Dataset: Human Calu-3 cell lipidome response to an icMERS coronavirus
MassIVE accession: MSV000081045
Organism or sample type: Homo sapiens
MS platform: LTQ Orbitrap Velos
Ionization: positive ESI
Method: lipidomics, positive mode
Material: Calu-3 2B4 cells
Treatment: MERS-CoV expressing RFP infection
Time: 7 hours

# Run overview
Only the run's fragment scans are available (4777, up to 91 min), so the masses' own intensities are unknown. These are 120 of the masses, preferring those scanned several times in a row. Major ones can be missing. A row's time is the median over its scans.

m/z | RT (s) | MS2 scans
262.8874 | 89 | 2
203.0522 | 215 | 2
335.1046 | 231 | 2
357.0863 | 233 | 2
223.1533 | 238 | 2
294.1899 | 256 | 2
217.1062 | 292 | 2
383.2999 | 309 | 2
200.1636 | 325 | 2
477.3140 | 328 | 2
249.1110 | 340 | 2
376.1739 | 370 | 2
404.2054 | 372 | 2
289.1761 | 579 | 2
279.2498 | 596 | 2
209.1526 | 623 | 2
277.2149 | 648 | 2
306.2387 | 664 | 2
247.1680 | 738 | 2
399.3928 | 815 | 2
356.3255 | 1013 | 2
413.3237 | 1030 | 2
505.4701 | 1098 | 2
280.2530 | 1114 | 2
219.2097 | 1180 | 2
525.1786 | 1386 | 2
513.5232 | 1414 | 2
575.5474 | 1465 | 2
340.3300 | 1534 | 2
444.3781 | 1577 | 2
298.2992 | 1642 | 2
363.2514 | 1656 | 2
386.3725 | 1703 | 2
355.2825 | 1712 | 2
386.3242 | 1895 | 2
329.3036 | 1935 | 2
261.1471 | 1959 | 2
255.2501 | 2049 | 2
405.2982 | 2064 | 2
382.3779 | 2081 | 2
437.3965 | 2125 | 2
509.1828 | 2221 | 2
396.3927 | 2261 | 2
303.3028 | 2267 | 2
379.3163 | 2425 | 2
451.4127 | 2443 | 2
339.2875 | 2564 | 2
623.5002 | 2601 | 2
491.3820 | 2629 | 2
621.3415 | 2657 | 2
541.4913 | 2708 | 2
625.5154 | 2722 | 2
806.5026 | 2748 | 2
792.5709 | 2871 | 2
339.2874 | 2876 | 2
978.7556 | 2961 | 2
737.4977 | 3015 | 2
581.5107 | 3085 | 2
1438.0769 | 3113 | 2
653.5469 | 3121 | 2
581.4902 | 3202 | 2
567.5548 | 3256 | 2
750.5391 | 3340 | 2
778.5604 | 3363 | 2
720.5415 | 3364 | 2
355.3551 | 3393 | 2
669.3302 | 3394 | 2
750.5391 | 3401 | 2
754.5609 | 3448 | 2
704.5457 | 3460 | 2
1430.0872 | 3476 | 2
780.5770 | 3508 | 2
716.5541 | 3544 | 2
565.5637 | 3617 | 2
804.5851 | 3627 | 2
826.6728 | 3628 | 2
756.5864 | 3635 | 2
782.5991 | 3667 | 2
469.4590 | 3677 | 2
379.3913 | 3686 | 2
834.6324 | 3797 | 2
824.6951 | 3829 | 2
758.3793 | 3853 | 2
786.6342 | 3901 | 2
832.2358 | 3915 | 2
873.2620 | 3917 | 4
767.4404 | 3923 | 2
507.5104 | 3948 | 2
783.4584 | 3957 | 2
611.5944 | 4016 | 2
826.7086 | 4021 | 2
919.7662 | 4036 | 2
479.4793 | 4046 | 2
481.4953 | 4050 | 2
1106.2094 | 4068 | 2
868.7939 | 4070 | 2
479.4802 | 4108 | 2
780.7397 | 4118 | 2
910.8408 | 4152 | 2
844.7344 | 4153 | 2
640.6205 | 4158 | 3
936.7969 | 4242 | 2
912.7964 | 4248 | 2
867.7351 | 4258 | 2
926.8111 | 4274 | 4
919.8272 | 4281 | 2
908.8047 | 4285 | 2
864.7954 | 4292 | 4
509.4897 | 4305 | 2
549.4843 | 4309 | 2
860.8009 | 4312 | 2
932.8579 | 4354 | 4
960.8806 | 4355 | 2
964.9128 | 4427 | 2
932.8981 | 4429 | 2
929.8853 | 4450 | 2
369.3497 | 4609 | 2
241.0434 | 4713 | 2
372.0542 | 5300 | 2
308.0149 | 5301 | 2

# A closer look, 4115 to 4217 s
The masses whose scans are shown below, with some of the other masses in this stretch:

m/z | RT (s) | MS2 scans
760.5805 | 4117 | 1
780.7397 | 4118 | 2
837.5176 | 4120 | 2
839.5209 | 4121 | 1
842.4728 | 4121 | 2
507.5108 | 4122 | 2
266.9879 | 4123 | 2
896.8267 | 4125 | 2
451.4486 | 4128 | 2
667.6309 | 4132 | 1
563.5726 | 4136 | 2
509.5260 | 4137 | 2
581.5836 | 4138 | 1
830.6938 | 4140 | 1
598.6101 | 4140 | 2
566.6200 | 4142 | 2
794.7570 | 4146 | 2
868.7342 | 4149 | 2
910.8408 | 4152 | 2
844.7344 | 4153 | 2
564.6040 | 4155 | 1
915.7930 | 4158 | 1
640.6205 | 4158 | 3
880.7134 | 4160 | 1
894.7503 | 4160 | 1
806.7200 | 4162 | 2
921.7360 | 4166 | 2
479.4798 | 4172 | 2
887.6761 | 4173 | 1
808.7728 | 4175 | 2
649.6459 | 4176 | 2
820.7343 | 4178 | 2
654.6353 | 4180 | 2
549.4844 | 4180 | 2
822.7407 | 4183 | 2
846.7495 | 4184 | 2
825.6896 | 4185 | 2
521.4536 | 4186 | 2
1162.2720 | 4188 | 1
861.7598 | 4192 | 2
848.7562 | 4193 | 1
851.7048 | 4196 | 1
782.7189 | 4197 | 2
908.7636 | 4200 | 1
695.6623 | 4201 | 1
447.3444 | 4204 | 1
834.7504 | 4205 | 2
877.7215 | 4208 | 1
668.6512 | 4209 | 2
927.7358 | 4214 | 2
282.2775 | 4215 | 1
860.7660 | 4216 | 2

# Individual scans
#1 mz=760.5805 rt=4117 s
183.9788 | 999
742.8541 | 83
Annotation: Likely formula C42H82NO8P ([M+H]+, ion C42H83NO8P+). Confidence 0.92. Class: Glycerophospholipids. A better scan would help confirm this.

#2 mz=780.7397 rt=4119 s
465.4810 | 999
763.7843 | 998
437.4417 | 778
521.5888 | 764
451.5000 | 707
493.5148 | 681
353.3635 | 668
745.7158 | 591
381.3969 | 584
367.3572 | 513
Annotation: Ion formula probably C49H98NO5+.

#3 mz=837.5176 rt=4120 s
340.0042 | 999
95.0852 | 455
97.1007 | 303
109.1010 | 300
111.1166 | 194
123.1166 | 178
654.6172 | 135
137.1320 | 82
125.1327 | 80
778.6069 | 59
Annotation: Low-mass fragments fit 137.1320 C10H17+, 125.1327 C9H17+, 123.1166 C9H15+, 111.1166 C8H15+, 109.1010 C8H13+, 97.1007 C7H13+, 95.0852 C7H11+.

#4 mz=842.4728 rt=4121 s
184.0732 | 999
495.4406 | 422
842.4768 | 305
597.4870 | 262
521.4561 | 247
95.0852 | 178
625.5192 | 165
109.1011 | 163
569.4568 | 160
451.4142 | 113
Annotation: Low-mass fragments fit 109.1011 C8H13+, 95.0852 C7H11+.

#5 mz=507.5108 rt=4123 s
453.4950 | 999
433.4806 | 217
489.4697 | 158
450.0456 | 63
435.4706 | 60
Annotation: Ion formula probably C34H67O2+. A better scan would help confirm this. Some main peaks are unassigned, so the spectrum may be mixed.

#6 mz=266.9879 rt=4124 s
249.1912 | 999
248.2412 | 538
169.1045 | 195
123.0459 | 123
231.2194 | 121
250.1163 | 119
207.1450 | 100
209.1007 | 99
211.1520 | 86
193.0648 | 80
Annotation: Reads as inorganic or metal-containing ion. A better scan would help confirm this. Confidence 0.78.

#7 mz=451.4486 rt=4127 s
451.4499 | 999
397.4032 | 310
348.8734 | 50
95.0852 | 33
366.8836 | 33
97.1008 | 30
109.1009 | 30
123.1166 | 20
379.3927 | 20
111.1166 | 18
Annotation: Ion formula probably C30H59O2+. Confidence 0.69.
Fragment ions: 95.0852 = C7H11+; 97.1008 = C7H13+; 109.1009 = C8H13+; 111.1166 = C8H15+; 123.1166 = C9H15+; 379.3927 = C26H51O+ loss of C4H8O; 397.4032 = C26H53O2+ loss of C4H6; 451.4499 = C30H59O2+ precursor

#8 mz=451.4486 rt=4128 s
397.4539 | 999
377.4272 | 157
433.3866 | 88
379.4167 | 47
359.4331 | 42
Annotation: Ion formula probably C30H59O2+. A better scan would help confirm this. Some main peaks are unassigned, so the spectrum may be mixed.

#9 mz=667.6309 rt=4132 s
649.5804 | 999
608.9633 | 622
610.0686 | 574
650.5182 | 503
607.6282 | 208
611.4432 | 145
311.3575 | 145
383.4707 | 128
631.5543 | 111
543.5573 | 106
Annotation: Ion formula probably C41H83N2O4+. This ion alone may not settle the call.

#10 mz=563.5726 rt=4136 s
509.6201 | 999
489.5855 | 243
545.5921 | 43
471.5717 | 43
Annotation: Reads as inorganic or metal-containing ion. A better scan would help confirm this. Confidence 0.78.

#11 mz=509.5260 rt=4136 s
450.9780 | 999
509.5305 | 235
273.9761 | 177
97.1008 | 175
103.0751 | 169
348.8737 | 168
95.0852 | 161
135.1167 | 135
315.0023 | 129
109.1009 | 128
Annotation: Ion formula probably C34H69O2+. A better scan would help confirm this. Some main peaks are unassigned, so the spectrum may be mixed.

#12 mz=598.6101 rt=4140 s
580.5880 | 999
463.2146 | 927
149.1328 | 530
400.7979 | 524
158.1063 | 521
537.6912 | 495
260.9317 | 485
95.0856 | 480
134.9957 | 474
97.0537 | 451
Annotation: Ion formula probably C38H80NO3+. A better scan would help confirm this.

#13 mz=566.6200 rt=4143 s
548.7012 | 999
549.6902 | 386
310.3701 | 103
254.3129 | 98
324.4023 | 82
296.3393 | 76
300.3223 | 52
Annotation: Ion formula C38H80NO+; adduct and structure open. A better scan would help confirm this.

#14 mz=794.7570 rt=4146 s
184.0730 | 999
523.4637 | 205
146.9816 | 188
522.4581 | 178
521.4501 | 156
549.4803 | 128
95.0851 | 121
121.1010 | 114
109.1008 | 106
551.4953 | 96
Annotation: Low-mass fragments fit 121.1010 C9H13+, 109.1008 C8H13+, 95.0851 C7H11+.

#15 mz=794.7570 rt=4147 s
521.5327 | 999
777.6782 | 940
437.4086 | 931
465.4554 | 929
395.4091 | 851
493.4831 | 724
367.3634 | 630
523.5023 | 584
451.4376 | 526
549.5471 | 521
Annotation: Ion formula probably C50H100NO5+. A better scan would help confirm this.

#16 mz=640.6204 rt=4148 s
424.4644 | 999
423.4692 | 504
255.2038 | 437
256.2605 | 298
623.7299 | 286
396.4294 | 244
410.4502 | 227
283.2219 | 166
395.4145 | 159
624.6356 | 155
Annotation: Ion formula probably C40H82NO4+.

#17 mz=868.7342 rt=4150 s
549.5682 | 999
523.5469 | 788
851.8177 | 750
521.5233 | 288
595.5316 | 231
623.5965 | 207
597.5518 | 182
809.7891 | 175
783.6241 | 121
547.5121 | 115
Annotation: Ion formula probably C55H98NO6+.

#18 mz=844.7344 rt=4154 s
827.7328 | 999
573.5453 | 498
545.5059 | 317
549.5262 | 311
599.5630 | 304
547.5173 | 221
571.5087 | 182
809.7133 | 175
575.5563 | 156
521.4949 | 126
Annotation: Ion formula C53H98NO6+; adduct and structure open. A better scan would help confirm this. Confidence 0.98.
Fragment ions: 521.4949 = C37H63N+•; 549.5262 = C39H67N+•; 571.5087 = C38H67O3+; 573.5453 = C35H73O5+; 599.5630 = C40H73NO2+•; 827.7328 = C53H97NO5+•

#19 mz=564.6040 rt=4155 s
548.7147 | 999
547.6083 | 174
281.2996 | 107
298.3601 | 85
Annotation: Ion formula probably C38H78NO+. A better scan would help confirm this.

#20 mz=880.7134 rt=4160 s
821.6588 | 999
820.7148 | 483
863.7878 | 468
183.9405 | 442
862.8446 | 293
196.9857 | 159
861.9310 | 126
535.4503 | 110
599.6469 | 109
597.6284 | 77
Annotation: Ion formula probably C52H99NO7P+. A better scan would help confirm this.

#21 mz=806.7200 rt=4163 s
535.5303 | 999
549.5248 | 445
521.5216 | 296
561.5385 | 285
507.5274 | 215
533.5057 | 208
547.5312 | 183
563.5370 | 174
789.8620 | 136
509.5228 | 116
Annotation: Ion formula probably C50H96NO6+. Confidence 0.73.
Fragment ions: 549.5248 = C36H69O3+; 563.5370 = C37H71O3+

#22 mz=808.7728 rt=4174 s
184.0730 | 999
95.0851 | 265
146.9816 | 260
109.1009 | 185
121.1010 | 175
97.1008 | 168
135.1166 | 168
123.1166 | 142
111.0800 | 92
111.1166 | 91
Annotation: Low-mass fragments fit 135.1166 C10H15+, 123.1166 C9H15+, 121.1010 C9H13+, 111.1166 C8H15+, 111.0800 C7H11O+, 109.1009 C8H13+, 97.1008 C7H13+, 95.0851 C7H11+.

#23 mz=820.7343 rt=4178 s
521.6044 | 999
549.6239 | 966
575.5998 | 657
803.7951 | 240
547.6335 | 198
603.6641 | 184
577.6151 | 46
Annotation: Ion formula probably C51H98NO6+.

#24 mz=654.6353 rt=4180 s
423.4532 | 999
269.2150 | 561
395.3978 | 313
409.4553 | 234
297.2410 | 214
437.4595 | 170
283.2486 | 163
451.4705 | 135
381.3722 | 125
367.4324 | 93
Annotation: Ion formula probably C41H84NO4+.

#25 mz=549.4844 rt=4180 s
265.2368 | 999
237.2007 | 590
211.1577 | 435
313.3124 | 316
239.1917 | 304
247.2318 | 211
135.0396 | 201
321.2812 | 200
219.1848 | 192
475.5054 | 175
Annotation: Ion formula C35H65O4+; adduct and structure open. A better scan would help confirm this.

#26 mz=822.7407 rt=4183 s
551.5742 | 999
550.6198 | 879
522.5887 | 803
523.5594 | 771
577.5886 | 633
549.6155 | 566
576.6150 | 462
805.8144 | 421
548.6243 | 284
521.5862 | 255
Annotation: Ion formula probably C51H98NO6+. The selected precursor is its M+2 isotope peak.

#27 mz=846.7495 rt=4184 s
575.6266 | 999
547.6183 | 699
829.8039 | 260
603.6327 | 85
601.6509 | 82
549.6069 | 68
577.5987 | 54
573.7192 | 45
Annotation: Ion formula probably C53H100NO6+. A better scan would help confirm this.

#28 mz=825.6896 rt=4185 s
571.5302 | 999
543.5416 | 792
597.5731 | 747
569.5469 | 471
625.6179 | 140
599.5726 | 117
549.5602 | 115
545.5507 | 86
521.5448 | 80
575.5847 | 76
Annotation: Ion formula probably C51H94NaO6+. A better scan would help confirm this.

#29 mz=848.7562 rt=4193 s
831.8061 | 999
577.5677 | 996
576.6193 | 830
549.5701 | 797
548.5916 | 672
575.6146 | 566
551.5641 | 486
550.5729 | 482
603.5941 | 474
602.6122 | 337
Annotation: Ion formula probably C53H100NO6+. The selected precursor is its M+2 isotope peak.

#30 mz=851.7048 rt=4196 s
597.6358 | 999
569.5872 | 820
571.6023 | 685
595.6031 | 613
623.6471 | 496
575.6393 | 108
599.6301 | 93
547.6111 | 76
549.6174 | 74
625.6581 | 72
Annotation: Ion formula probably C53H96NaO6+. A better scan would help confirm this. Confidence 0.90.
Fragment ions: 569.5872 = C37H77O3+; 595.6031 = C39H79O3+

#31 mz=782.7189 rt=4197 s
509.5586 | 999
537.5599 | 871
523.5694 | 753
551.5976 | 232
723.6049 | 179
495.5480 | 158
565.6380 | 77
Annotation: Ion formula probably C48H96NO6+. Confidence 0.73.
Fragment ions: 495.5480 = C34H71O+; 537.5599 = C36H73O2+

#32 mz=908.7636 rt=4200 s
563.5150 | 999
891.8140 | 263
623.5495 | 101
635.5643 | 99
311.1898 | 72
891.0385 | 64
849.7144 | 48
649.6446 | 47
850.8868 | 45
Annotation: Ion formula probably C58H102NO6+.

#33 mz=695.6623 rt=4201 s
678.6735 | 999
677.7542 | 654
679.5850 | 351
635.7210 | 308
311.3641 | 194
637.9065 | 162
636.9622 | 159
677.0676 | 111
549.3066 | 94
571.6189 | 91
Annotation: Reads as inorganic or metal-containing ion. Confidence 0.65.

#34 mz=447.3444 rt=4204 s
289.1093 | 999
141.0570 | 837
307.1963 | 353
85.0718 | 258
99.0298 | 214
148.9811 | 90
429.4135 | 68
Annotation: Ion formula probably C28H47O4+. A better scan would help confirm this. Some main peaks are unassigned, so the spectrum may be mixed.

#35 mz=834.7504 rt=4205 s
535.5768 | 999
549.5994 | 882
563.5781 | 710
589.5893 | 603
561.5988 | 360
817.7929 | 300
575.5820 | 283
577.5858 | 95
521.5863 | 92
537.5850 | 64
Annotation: Ion formula probably C52H100NO6+.

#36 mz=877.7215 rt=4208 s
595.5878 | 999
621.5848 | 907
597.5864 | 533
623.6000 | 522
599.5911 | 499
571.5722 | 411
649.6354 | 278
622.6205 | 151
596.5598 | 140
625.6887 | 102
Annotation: Ion formula C55H98NaO6+; adduct and structure open. A better scan would help confirm this.

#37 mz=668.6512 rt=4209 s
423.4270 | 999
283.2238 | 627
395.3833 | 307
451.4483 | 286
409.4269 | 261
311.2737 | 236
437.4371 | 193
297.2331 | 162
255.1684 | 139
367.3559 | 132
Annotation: Ion formula probably C42H86NO4+.

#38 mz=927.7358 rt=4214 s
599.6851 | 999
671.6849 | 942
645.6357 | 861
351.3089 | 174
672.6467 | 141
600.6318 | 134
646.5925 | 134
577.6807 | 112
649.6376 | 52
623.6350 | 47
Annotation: Ion formula C59H100NaO6+; adduct and structure open. A better scan would help confirm this.

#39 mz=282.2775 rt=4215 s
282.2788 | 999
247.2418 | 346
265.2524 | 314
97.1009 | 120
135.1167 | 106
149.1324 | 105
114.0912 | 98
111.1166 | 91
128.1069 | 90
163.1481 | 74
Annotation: Tentatively the lipid FA 18:1 amide (C18H35NO, [M+H]+). Confidence 0.61.
Fragment ions: 97.1009 = C7H13+; 111.1166 = C8H15+; 114.0912 = C6H12NO+; 128.1069 = C7H14NO+; 135.1167 = C10H15+; 149.1324 = C11H17+; 247.2418 = C18H31+ loss of H2O + NH3; 265.2524 = C18H33O+ loss of NH3; 282.2788 = C18H36NO+ precursor

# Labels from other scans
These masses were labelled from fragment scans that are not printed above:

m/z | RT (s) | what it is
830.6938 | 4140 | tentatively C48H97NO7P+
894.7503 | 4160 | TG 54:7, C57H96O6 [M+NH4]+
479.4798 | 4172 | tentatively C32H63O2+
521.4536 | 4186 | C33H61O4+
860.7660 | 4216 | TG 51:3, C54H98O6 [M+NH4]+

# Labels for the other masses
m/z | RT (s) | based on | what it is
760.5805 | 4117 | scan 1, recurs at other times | probably C42H82NO8P [M+H]+ (perhaps background, or a peak's tail)
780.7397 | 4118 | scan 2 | tentatively C49H98NO5+
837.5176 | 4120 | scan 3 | unknown
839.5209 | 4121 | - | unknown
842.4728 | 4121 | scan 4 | unknown
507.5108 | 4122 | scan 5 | tentatively C34H67O2+ (the spectrum may be mixed)
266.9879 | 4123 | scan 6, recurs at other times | probably an inorganic or metal-containing ion (perhaps background, or a peak's tail)
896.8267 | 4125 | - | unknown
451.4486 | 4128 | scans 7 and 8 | tentatively C30H59O2+
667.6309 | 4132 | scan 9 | tentatively C41H83N2O4+
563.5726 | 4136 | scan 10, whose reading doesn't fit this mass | unknown
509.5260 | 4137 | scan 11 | tentatively C34H69O2+ (the spectrum may be mixed)
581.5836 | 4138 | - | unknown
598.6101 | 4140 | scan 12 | tentatively C38H80NO3+
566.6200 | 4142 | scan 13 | probably C38H80NO+
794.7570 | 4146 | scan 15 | tentatively C50H100NO5+
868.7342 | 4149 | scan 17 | tentatively C55H98NO6+
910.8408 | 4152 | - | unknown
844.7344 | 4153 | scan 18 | probably C53H98NO6+
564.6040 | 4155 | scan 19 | tentatively C38H78NO+
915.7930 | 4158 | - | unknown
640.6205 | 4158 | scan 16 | tentatively C40H82NO4+
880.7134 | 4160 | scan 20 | tentatively C52H99NO7P+
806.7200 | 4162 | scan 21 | tentatively C50H96NO6+
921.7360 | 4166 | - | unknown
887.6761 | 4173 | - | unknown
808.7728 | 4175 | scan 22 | unknown
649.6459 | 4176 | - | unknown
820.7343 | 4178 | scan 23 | tentatively C51H98NO6+
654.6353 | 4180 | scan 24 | tentatively C41H84NO4+
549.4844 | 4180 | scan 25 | probably C35H65O4+
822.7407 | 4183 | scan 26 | perhaps an isotope peak of C51H98NO6+
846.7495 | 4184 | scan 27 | tentatively C53H100NO6+
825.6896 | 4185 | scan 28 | tentatively C51H94NaO6+
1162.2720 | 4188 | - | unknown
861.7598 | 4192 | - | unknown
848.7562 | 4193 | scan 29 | perhaps an isotope peak of C53H100NO6+
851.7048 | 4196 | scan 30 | tentatively C53H96NaO6+
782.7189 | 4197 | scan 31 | tentatively C48H96NO6+
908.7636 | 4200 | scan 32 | tentatively C58H102NO6+
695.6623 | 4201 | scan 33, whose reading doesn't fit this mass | unknown
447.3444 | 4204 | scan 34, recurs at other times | tentatively C28H47O4+ (the spectrum may be mixed) (perhaps background, or a peak's tail)
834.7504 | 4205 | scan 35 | tentatively C52H100NO6+
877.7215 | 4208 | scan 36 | probably C55H98NaO6+
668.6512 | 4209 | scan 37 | tentatively C42H86NO4+
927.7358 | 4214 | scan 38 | probably C59H100NaO6+
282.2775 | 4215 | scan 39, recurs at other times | tentatively FA 18:1 amide, C18H35NO [M+H]+, usually a lab contaminant (perhaps background, or a peak's tail)